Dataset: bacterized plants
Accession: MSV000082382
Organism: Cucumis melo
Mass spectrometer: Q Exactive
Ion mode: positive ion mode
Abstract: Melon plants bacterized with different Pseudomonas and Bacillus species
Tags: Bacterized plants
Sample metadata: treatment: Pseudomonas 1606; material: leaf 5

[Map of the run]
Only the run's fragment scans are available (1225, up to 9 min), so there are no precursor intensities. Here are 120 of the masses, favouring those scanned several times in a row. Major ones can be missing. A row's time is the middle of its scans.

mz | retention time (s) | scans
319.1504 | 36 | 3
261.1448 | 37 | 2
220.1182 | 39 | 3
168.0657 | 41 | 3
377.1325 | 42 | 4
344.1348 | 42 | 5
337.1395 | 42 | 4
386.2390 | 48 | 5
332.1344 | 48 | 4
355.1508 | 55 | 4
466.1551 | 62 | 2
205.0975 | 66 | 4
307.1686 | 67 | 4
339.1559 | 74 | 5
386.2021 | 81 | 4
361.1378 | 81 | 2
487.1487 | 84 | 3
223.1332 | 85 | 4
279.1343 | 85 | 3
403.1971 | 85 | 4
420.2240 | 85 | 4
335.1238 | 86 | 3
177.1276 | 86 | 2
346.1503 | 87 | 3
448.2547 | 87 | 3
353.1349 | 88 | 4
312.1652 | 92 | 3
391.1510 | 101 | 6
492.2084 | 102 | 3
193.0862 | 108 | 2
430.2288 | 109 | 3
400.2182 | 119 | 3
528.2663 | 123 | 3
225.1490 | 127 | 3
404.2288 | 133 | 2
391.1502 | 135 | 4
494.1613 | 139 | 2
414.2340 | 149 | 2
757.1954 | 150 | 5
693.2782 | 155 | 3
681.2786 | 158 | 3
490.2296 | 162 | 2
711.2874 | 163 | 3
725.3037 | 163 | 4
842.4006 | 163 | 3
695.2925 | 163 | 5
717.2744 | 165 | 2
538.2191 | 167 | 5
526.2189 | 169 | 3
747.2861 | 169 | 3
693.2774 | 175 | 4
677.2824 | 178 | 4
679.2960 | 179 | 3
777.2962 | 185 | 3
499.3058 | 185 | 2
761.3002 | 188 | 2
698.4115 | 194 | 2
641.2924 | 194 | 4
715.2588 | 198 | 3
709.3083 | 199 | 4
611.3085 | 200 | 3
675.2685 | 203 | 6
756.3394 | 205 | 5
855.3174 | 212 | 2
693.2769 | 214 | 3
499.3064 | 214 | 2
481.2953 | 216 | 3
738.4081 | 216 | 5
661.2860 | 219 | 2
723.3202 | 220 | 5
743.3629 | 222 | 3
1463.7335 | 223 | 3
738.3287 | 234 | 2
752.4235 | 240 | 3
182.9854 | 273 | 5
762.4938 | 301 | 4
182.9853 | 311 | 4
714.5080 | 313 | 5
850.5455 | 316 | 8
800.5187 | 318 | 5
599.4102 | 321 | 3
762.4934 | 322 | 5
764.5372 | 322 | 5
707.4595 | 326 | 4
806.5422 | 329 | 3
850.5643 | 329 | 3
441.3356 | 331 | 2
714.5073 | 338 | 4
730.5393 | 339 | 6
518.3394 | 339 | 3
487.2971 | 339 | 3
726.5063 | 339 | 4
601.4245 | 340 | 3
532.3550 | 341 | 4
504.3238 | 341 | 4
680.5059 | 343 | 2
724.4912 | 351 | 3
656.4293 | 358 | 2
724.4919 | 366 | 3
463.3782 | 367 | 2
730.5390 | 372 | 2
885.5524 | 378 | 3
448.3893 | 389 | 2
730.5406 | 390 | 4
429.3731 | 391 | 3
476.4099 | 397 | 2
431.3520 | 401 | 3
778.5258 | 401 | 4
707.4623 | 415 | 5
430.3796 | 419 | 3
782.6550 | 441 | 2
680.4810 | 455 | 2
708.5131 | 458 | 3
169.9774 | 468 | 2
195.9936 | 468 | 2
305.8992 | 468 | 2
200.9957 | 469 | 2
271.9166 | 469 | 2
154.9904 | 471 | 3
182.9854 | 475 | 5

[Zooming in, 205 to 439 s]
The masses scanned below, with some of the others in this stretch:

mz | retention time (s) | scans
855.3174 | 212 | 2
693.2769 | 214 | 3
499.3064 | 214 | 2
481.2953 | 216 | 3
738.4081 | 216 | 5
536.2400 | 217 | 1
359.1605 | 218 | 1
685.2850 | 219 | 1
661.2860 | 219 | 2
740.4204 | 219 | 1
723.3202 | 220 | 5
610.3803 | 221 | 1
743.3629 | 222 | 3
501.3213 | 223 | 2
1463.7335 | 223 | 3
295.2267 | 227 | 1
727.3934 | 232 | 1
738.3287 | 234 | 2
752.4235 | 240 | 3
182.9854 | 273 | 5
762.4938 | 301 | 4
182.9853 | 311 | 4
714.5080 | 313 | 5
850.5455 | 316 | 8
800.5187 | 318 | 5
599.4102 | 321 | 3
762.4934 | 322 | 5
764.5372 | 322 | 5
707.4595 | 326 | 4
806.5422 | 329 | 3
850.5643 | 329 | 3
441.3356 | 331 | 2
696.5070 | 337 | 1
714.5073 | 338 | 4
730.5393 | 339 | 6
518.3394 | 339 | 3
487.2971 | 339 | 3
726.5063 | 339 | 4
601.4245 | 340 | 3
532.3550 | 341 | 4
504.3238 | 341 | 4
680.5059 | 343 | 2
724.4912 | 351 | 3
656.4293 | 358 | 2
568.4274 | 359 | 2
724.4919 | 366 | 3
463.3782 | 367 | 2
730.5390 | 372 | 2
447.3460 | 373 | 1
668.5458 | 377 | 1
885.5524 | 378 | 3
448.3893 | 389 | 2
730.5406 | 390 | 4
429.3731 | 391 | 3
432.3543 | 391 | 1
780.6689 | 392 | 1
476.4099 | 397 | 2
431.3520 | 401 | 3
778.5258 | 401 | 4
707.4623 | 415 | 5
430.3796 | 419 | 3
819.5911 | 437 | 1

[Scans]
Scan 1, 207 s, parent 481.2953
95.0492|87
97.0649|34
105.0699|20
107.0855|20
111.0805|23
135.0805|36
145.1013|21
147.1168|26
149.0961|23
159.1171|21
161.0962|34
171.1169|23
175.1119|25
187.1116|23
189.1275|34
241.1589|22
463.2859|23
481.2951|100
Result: Ion formula C30H41O5+; adduct and structure open. Likely class: Steroids and steroid derivatives. May be an in-source fragment.
Peak assignments: 481.2951 C30H41O5+ precursor | 463.2859 C30H39O4+ loss of H2O | 241.1589 C17H21O+ | 189.1275 C13H17O+ | 187.1116 C13H15O+ | 175.1119 C12H15O+ | 171.1169 C13H15+ | 161.0962 C11H13O+ | 159.1171 C12H15+ | 149.0961 C10H13O+ | 147.1168 C11H15+ | 145.1013 C11H13+ | 135.0805 C9H11O+ | 111.0805 C7H11O+ | 107.0855 C8H11+ | 105.0699 C8H9+ | 97.0649 C6H9O+ | 95.0492 C6H7O+

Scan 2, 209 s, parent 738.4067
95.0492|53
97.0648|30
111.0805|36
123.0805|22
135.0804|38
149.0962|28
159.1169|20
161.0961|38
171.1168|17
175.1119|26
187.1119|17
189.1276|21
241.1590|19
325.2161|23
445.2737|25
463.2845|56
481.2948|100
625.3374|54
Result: Tentative: Cucurbitacin B 2-O-beta-D-glucoside (C38H56O13, [M+NH4]+), CC(=O)OC(C)(C)C=CC(=O)C(C)(O)C1C(O)CC2(C)C3CC=C4C(CC(OC5OC(CO)C(O)C(O)C5O)C(=O)C4(C)C)C3(C)C(=O)CC12C, or a close isomer. Belongs to Lipids and lipid-like molecules / Steroids and steroid derivatives.
Peak assignments: 481.2948 C30H41O5+ | 325.2161 C22H29O2+ | 241.1590 C17H21O+ | 189.1276 C13H17O+ | 187.1119 C13H15O+ | 175.1119 C12H15O+ | 171.1168 C13H15+ | 161.0961 C11H13O+ | 159.1169 C12H15+ | 149.0962 C10H13O+ | 135.0804 C9H11O+ | 123.0805 C8H11O+ | 111.0805 C7H11O+ | 97.0648 C6H9O+ | 95.0492 C6H7O+

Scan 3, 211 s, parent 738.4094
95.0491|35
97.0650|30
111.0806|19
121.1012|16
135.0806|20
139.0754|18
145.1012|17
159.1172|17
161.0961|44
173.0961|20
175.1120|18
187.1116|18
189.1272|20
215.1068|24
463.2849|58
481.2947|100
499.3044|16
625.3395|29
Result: Tentative: Cucurbitacin B 2-O-beta-D-glucoside (C38H56O13, [M+NH4]+), CC(=O)OC(C)(C)C=CC(=O)C(C)(O)C1C(O)CC2(C)C3CC=C4C(CC(OC5OC(CO)C(O)C(O)C5O)C(=O)C4(C)C)C3(C)C(=O)CC12C, or a close isomer. Belongs to Lipids and lipid-like molecules / Steroids and steroid derivatives.
Peak assignments: 481.2947 C30H41O5+ | 189.1272 C13H17O+ | 187.1116 C13H15O+ | 175.1120 C12H15O+ | 161.0961 C11H13O+ | 159.1172 C12H15+ | 145.1012 C11H13+ | 139.0754 C8H11O2+ | 135.0806 C9H11O+ | 121.1012 C9H13+ | 111.0806 C7H11O+ | 97.0650 C6H9O+ | 95.0491 C6H7O+

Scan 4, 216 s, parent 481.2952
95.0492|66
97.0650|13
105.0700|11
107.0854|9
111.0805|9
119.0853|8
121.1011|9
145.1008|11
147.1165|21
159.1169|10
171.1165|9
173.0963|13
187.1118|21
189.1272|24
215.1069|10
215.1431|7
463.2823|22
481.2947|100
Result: Ion formula C30H41O5+; adduct and structure open. Likely class: Steroids and steroid derivatives. May be an in-source fragment.
Peak assignments: 481.2947 C30H41O5+ precursor | 215.1431 C15H19O+ | 215.1069 C14H15O2+ | 189.1272 C13H17O+ | 187.1118 C13H15O+ | 173.0963 C12H13O+ | 171.1165 C13H15+ | 159.1169 C12H15+ | 147.1165 C11H15+ | 145.1008 C11H13+ | 121.1011 C9H13+ | 119.0853 C9H11+ | 111.0805 C7H11O+ | 107.0854 C8H11+ | 105.0700 C8H9+ | 97.0650 C6H9O+ | 95.0492 C6H7O+

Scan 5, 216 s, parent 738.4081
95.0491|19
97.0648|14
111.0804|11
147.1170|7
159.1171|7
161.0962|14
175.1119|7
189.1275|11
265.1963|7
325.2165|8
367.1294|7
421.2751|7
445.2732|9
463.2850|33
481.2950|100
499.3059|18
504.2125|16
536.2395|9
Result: Level 3: C38H56O13 | [M+NH4]+ | Cucurbitacin B 2-O-beta-D-glucoside or isomer | CC(=O)OC(C)(C)C=CC(=O)C(C)(O)C1C(O)CC2(C)C3CC=C4C(CC(OC5OC(CO)C(O)C(O)C5O)C(=O)C4(C)C)C3(C)C(=O)CC12C.
Peak assignments: 481.2950 C30H41O5+ | 421.2751 C28H37O3+ | 325.2165 C22H29O2+ | 189.1275 C13H17O+ | 175.1119 C12H15O+ | 161.0962 C11H13O+ | 159.1171 C12H15+ | 147.1170 C11H15+ | 111.0804 C7H11O+ | 97.0648 C6H9O+ | 95.0491 C6H7O+

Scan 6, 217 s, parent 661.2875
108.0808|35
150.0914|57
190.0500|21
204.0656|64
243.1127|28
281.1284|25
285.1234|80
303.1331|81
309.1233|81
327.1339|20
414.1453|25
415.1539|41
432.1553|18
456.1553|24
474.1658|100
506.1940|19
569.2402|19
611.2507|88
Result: C35H41N4O9+; most likely C35H40N4O9 as [M+H]+. No structure assigned. Likely class: Tetrapyrroles and derivatives.
Peak assignments: 611.2507 C34H35N4O7+ | 569.2402 C32H33N4O6+ loss of C3H8O3 | 474.1658 C26H24N3O6+ loss of C9H17NO3 | 456.1553 C26H22N3O5+ | 432.1553 C24H22N3O5+ | 415.1539 C26H23O5+ | 414.1453 C24H20N3O4+ | 327.1339 C18H19N2O4+ | 309.1233 C18H17N2O3+ | 303.1331 C16H19N2O4+ | 285.1234 C16H17N2O3+ | 281.1284 C17H17N2O2+ | 243.1127 C14H15N2O2+ | 204.0656 C11H10NO3+ | 190.0500 C10H8NO3+ | 150.0914 C9H12NO+ | 108.0808 C7H10N+
Possible structures for C35H40N4O9 [M+H]+ (probability): CCc1c(Cc2[nH]c3c(c2C)C(=O)C(C(=O)OC)C3c2[nH]c(C=C3NC(=O)C(C(O)CO)=C3C)c(C)c2CCC(=O)O)[nH]c(C=O)c1C (in silico), p=0.20 | not listed, p=0.80

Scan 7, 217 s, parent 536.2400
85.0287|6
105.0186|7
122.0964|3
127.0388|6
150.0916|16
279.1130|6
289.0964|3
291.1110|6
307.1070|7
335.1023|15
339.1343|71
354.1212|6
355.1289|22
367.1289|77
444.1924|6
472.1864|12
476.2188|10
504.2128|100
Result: C29H34N3O7+; most likely C29H33N3O7 as [M+H]+. No structure assigned. Likely class: Tetrapyrroles and derivatives.
Peak assignments: 504.2128 C28H30N3O6+ loss of CH4O | 476.2188 C27H30N3O5+ loss of C2H4O2 | 472.1864 C27H26N3O5+ | 444.1924 C26H26N3O4+ loss of C3H8O3 | 367.1289 C20H19N2O5+ loss of C9H15NO2 | 355.1289 C19H19N2O5+ loss of C10H15NO2 | 339.1343 C19H19N2O4+ loss of C10H15NO3 | 335.1023 C19H15N2O4+ | 307.1070 C18H15N2O3+ | 279.1130 C17H15N2O2+ | 150.0916 C9H12NO+ | 127.0388 C6H7O3+ | 105.0186 C3H5O4+ | 85.0287 C4H5O2+

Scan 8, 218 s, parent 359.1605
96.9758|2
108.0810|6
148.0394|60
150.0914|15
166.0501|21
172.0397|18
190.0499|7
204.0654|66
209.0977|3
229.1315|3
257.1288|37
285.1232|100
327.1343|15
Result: C19H23N2O5+; most likely C19H22N2O5 as [M+H]+. No structure assigned.
Peak assignments: 327.1343 C18H19N2O4+ loss of CH4O | 285.1232 C16H17N2O3+ loss of C3H6O2 | 257.1288 C15H17N2O2+ loss of C4H6O3 | 204.0654 C11H10NO3+ loss of C8H13NO2 | 190.0499 C10H8NO3+ loss of C9H15NO2 | 172.0397 C10H6NO2+ loss of C9H17NO3 | 166.0501 C8H8NO3+ loss of C11H15NO2 | 150.0914 C9H12NO+ | 148.0394 C8H6NO2+ | 108.0810 C7H10N+

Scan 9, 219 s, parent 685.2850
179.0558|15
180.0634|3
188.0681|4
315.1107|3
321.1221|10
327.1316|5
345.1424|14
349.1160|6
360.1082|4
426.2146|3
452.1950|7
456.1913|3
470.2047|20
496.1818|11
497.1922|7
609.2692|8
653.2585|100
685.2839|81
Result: C35H42N4NaO9+; most likely C35H42N4O9 as [M+Na]+. No structure assigned.
Peak assignments: 685.2839 C35H42N4NaO9+ precursor | 653.2585 C34H38N4NaO8+ loss of CH4O | 496.1818 C24H29N2NaO8+• | 470.2047 C26H29N3NaO4+ | 452.1950 C26H27N3NaO3+ | 360.1082 C18H18NO7+ | 349.1160 C18H18N2NaO4+ | 345.1424 C16H22N2NaO5+ | 327.1316 C16H20N2NaO4+ | 321.1221 C17H18N2NaO3+ | 188.0681 C9H11NNaO2+
Possible structures for C35H42N4O9 [M+Na]+ (probability): CCc1c(Cc2[nH]c3c(c2C)C(=O)C(C(=O)OC)C3c2[nH]c(CC3NC(=O)C(C(O)CO)=C3C)c(C)c2CCC(=O)O)[nH]c(C=O)c1C (in silico), p=0.09 | COC(=O)C1C(=O)c2c([nH]c(Cc3[nH]c(C=O)c(C)c3CCO)c2C)C1c1[nH]c(CC2NC(=O)C(CCO)=C2C)c(C)c1CCC(=O)O (in silico), p=0.07 | not listed, p=0.84

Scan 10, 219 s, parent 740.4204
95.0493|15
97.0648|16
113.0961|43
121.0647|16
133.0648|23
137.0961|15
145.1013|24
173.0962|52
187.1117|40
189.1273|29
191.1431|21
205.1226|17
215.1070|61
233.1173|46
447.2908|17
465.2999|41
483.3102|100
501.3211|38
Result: Likely Arvenin II, CC(=O)OC(C)(C)CCC(=O)C(C)(O)C1C(O)CC2(C)C3CC=C4C(CC(OC5OC(CO)C(O)C(O)C5O)C(=O)C4(C)C)C3(C)C(=O)CC12C or a close isomer (C38H58O13, [M+NH4]+). Likely class: Steroids and steroid derivatives.
Peak assignments: 501.3211 C30H45O6+ | 483.3102 C30H43O5+ | 233.1173 C14H17O3+ | 215.1070 C14H15O2+ | 205.1226 C13H17O2+ | 191.1431 C13H19O+ | 189.1273 C13H17O+ | 187.1117 C13H15O+ | 173.0962 C12H13O+ | 145.1013 C11H13+ | 137.0961 C9H13O+ | 133.0648 C9H9O+ | 121.0647 C8H9O+ | 113.0961 C7H13O+ | 97.0648 C6H9O+ | 95.0493 C6H7O+

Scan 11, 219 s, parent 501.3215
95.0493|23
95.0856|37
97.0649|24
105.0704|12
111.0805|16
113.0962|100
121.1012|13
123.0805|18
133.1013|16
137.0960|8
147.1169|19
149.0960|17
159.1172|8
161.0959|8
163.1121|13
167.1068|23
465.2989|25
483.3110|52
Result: Level 3: related to the [M+H-H2O]+ ion of 3-Epi-Isocucurbitacin D, CC(C)(O)C=CC(=O)C(C)(O)C1C(O)CC2(C)C3CC=C4C(CC(=O)C(O)C4(C)C)C3(C)C(=O)CC12C, with +H2 (+2.0157 Da). Ion formula C30H45O6+. The formula is firmer than the structure.
Peak assignments: 483.3110 C30H43O5+ loss of H2O | 465.2989 C30H41O4+ loss of 2 H2O | 167.1068 C10H15O2+ | 163.1121 C11H15O+ | 161.0959 C11H13O+ | 159.1172 C12H15+ | 149.0960 C10H13O+ | 147.1169 C11H15+ | 137.0960 C9H13O+ | 133.1013 C10H13+ | 123.0805 C8H11O+ | 121.1012 C9H13+ | 113.0962 C7H13O+ | 111.0805 C7H11O+ | 105.0704 C8H9+ | 97.0649 C6H9O+ | 95.0856 C7H11+ | 95.0493 C6H7O+

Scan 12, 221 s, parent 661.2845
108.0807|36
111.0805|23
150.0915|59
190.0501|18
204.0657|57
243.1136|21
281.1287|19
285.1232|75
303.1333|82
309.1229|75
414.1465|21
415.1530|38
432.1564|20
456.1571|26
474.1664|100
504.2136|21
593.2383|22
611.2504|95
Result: C35H41N4O9+; most likely C35H40N4O9 as [M+H]+. No structure assigned. Likely class: Tetrapyrroles and derivatives.
Peak assignments: 611.2504 C34H35N4O7+ | 593.2383 C34H33N4O6+ | 504.2136 C28H30N3O6+ loss of C7H11NO3 | 474.1664 C26H24N3O6+ loss of C9H17NO3 | 432.1564 C24H22N3O5+ | 309.1229 C18H17N2O3+ | 303.1333 C16H19N2O4+ | 285.1232 C16H17N2O3+ | 281.1287 C17H17N2O2+ | 243.1136 C14H15N2O2+ | 204.0657 C11H10NO3+ | 190.0501 C10H8NO3+ | 150.0915 C9H12NO+ | 111.0805 C7H11O+ | 108.0807 C7H10N+
Possible structures for C35H40N4O9 [M+H]+ (probability): CCc1c(Cc2[nH]c3c(c2C)C(=O)C(C(=O)OC)C3c2[nH]c(C=C3NC(=O)C(C(O)CO)=C3C)c(C)c2CCC(=O)O)[nH]c(C=O)c1C (in silico), p=0.20 | not listed, p=0.80

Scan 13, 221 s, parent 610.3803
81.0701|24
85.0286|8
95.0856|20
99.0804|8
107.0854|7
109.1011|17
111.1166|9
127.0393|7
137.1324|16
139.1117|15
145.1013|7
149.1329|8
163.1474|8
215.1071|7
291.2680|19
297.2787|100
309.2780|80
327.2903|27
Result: C29H56NO12+; most likely C29H52O12 as [M+NH4]+. No structure assigned.
Peak assignments: 327.2903 C20H39O3+ | 309.2780 C20H37O2+ | 297.2787 C19H37O2+ | 291.2680 C20H35O+ | 215.1071 C14H15O2+ | 163.1474 C12H19+ | 149.1329 C11H17+ | 145.1013 C11H13+ | 139.1117 C9H15O+ | 137.1324 C10H17+ | 127.0393 C6H7O3+ | 111.1166 C8H15+ | 109.1011 C8H13+ | 107.0854 C8H11+ | 99.0804 C6H11O+ | 95.0856 C7H11+ | 85.0286 C4H5O2+ | 81.0701 C6H9+

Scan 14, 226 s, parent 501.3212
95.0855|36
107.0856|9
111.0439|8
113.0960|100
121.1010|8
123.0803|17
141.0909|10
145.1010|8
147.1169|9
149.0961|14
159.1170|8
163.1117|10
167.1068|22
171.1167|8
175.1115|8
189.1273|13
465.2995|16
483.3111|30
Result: Ion formula C30H45O6+; adduct and structure open.
Peak assignments: 483.3111 C30H43O5+ loss of H2O | 465.2995 C30H41O4+ loss of 2 H2O | 189.1273 C13H17O+ | 175.1115 C12H15O+ | 171.1167 C13H15+ | 167.1068 C10H15O2+ | 163.1117 C11H15O+ | 159.1170 C12H15+ | 149.0961 C10H13O+ | 147.1169 C11H15+ | 145.1010 C11H13+ | 141.0909 C8H13O2+ | 123.0803 C8H11O+ | 121.1010 C9H13+ | 113.0960 C7H13O+ | 111.0439 C6H7O2+ | 107.0856 C8H11+ | 95.0855 C7H11+

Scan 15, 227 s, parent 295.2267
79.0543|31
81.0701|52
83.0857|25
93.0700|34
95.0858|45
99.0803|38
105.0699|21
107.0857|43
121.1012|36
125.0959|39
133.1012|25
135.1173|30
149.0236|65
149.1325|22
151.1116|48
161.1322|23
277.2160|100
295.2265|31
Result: C18H31O3+; most likely C18H30O3 as [M+H]+. No structure assigned.
Peak assignments: 295.2265 C18H31O3+ precursor | 277.2160 C18H29O2+ loss of H2O | 161.1322 C12H17+ loss of C6H14O3 | 151.1116 C10H15O+ loss of C8H16O2 | 149.1325 C11H17+ loss of C7H14O3 | 135.1173 C10H15+ loss of C8H16O3 | 133.1012 C10H13+ loss of C8H18O3 | 125.0959 C8H13O+ loss of C10H18O2 | 121.1012 C9H13+ loss of C9H18O3 | 107.0857 C8H11+ loss of C10H20O3 | 105.0699 C8H9+ loss of C10H22O3 | 99.0803 C6H11O+ loss of C12H20O2 | 95.0858 C7H11+ | 93.0700 C7H9+ | 83.0857 C6H11+ | 81.0701 C6H9+ | 79.0543 C6H7+

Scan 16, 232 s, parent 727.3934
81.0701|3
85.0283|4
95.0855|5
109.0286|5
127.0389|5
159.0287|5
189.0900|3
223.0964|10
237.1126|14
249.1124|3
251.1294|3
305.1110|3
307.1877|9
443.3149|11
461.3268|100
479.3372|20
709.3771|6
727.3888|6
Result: Fragments with one fitting formula: 127.0389 C6H7O3+, 95.0855 C7H11+. No confident formula. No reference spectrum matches.

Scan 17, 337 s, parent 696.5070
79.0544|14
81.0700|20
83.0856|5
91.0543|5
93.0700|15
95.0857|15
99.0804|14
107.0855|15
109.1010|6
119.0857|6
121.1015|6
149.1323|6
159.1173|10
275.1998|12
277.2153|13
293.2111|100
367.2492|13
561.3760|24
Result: Fragments with one fitting formula: 159.1173 C12H15+, 149.1323 C11H17+, 121.1015 C9H13+, 119.0857 C9H11+, 109.1010 C8H13+, 107.0855 C8H11+, 99.0804 C6H11O+, 95.0857 C7H11+, 93.0700 C7H9+, 83.0856 C6H11+, 81.0700 C6H9+, 79.0544 C6H7+. Ranked ion formulas (unconfirmed): C39H70NO9+, score 0.17. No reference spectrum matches.

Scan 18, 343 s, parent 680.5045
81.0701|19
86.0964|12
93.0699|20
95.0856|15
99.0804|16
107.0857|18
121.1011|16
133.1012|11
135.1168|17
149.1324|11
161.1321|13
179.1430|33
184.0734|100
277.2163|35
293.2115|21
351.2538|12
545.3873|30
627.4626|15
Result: Fragments with one fitting formula: 161.1321 C12H17+, 149.1324 C11H17+, 135.1168 C10H15+, 133.1012 C10H13+, 121.1011 C9H13+, 107.0857 C8H11+, 99.0804 C6H11O+, 95.0856 C7H11+, 93.0699 C7H9+, 86.0964 C5H12N+, 81.0701 C6H9+. No confident formula. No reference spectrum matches.

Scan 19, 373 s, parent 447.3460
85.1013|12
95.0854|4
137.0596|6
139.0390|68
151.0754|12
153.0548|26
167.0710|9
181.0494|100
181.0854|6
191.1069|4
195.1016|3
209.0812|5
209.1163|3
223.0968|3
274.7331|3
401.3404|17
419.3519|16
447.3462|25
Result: Precursor loses CO to 419.3519, CH2O2 to 401.3404. Ranked ion formulas (unconfirmed): C28H47O4+, score 0.73. If C28H47O4+: fragments: 419.3519 C27H47O3+, 401.3404 C27H45O2+, 209.0812 C11H13O4+, 181.0854 C10H13O3+, 181.0494 C9H9O4+, 167.0710 C9H11O3+, 153.0548 C8H9O3+, 151.0754 C9H11O2+, 139.0390 C7H7O3+, 137.0596 C8H9O2+, 95.0854 C7H11+, 85.1013 C6H13+. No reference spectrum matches.

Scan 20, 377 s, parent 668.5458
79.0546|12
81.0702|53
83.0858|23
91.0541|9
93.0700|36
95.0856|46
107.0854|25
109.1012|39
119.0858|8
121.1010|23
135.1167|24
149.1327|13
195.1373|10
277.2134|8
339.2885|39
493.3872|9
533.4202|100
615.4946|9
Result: Tentative composition C39H74NO7+.
Peak assignments: 493.3872 C30H53O5+ loss of C9H21NO2 | 339.2885 C21H39O3+ | 195.1373 C12H19O2+ | 149.1327 C11H17+ | 135.1167 C10H15+ | 121.1010 C9H13+ | 119.0858 C9H11+ | 109.1012 C8H13+ | 107.0854 C8H11+ | 95.0856 C7H11+ | 93.0700 C7H9+ | 91.0541 C7H7+ | 83.0858 C6H11+ | 81.0702 C6H9+ | 79.0546 C6H7+

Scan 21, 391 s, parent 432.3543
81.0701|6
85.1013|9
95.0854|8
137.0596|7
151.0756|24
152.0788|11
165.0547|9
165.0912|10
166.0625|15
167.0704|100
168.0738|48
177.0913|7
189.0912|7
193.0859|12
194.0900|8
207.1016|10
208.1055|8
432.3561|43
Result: Tentative composition C28H47O3+. The selected precursor is its M+1 isotope peak.

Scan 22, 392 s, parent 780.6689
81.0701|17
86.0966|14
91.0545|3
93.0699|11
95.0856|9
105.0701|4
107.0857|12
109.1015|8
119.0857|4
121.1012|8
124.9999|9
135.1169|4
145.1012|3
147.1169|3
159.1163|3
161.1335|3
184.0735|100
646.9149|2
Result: Fragments with one fitting formula: 121.1012 C9H13+, 109.1015 C8H13+, 107.0857 C8H11+, 95.0856 C7H11+, 93.0699 C7H9+, 86.0966 C5H12N+, 81.0701 C6H9+. No confident formula. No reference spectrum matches.

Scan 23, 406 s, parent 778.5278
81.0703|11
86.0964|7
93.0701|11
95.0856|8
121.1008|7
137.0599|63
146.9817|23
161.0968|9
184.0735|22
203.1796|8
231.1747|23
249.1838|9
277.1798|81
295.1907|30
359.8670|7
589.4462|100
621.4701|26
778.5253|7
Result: Fragments with one fitting formula: 137.0599 C8H9O2+, 121.1008 C9H13+, 95.0856 C7H11+, 93.0701 C7H9+, 86.0964 C5H12N+, 81.0703 C6H9+. No confident formula. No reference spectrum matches.

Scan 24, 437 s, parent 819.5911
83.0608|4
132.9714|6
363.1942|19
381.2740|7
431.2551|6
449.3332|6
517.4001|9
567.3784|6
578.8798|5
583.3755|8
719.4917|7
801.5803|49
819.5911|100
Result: Precursor loses H2O to 801.5803. Fragments with one fitting formula: 83.0608 C4H7N2+. No confident formula. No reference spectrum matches.

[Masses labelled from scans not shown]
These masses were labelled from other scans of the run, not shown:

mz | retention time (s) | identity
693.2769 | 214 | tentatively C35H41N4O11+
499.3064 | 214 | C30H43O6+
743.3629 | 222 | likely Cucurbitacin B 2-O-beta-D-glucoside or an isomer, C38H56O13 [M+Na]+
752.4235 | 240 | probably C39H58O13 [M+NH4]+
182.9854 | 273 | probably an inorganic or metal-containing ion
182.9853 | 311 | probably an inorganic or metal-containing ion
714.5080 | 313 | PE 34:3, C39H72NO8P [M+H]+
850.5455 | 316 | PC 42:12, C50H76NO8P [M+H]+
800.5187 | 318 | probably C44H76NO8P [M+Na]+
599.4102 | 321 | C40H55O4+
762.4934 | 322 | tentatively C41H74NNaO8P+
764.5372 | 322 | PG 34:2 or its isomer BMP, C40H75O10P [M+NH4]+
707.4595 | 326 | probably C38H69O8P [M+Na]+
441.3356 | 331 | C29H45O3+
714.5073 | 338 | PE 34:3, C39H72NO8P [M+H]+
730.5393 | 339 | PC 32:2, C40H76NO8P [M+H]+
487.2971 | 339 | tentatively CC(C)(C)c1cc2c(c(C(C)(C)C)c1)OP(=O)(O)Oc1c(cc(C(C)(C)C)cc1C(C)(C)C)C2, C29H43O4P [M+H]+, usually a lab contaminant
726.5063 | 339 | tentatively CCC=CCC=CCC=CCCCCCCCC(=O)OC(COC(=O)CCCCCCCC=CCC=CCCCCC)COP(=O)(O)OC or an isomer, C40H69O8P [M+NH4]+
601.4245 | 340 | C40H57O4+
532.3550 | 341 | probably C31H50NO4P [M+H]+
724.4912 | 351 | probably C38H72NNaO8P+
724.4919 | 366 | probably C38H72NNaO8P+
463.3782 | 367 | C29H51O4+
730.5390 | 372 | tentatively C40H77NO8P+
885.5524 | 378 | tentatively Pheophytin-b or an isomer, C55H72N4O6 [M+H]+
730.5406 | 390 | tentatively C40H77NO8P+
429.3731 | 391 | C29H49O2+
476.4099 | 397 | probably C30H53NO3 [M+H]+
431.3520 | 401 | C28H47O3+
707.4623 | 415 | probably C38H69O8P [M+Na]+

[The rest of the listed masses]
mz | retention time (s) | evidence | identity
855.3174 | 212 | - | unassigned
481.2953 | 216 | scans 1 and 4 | C30H41O5+
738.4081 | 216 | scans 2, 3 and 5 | tentatively Cucurbitacin B 2-O-beta-D-glucoside or an isomer, C38H56O13 [M+NH4]+
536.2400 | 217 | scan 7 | probably C29H33N3O7 [M+H]+
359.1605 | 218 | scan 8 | probably C19H22N2O5 [M+H]+
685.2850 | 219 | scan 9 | probably C35H42N4O9 [M+Na]+
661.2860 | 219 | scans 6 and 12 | probably C35H40N4O9 [M+H]+
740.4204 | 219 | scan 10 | likely Arvenin II or an isomer, C38H58O13 [M+NH4]+
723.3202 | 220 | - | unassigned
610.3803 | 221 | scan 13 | probably C29H52O12 [M+NH4]+
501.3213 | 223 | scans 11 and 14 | C30H45O6+
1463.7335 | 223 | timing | probably [2M+Na]+ of the molecule that gives 743.3629 (likely Cucurbitacin B 2-O-beta-D-glucoside or an isomer)
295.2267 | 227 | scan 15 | probably C18H30O3 [M+H]+
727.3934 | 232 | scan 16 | unassigned
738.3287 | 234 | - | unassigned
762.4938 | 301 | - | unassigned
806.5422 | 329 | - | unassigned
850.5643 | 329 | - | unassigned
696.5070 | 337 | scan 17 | unassigned
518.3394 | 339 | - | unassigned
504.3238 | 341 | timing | probably [M+NH4]+ of the molecule that gives 487.2971 (C29H43O4P), usually a lab contaminant
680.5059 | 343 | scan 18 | unassigned
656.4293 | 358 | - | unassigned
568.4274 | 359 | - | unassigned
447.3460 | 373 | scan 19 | unassigned
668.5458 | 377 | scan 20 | tentatively C39H74NO7+
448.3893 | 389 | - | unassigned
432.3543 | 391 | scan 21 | perhaps an isotope peak of C28H47O3+
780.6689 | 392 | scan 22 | unassigned
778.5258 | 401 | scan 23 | unassigned
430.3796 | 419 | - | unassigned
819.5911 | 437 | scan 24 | unassigned

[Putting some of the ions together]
- At 222 s, 2 masses probably come from one molecule, likely Cucurbitacin B 2-O-beta-D-glucoside or an isomer (C38H56O13): 743.3629 [M+Na]+ and 1463.7335 [2M+Na]+.
- At 339 s, 2 masses probably come from one molecule, tentatively CC(C)(C)c1cc2c(c(C(C)(C)C)c1)OP(=O)(O)Oc1c(cc(C(C)(C)C)cc1C(C)(C)C)C2 (C29H43O4P), usually a lab contaminant: 487.2971 [M+H]+ and 504.3238 [M+NH4]+.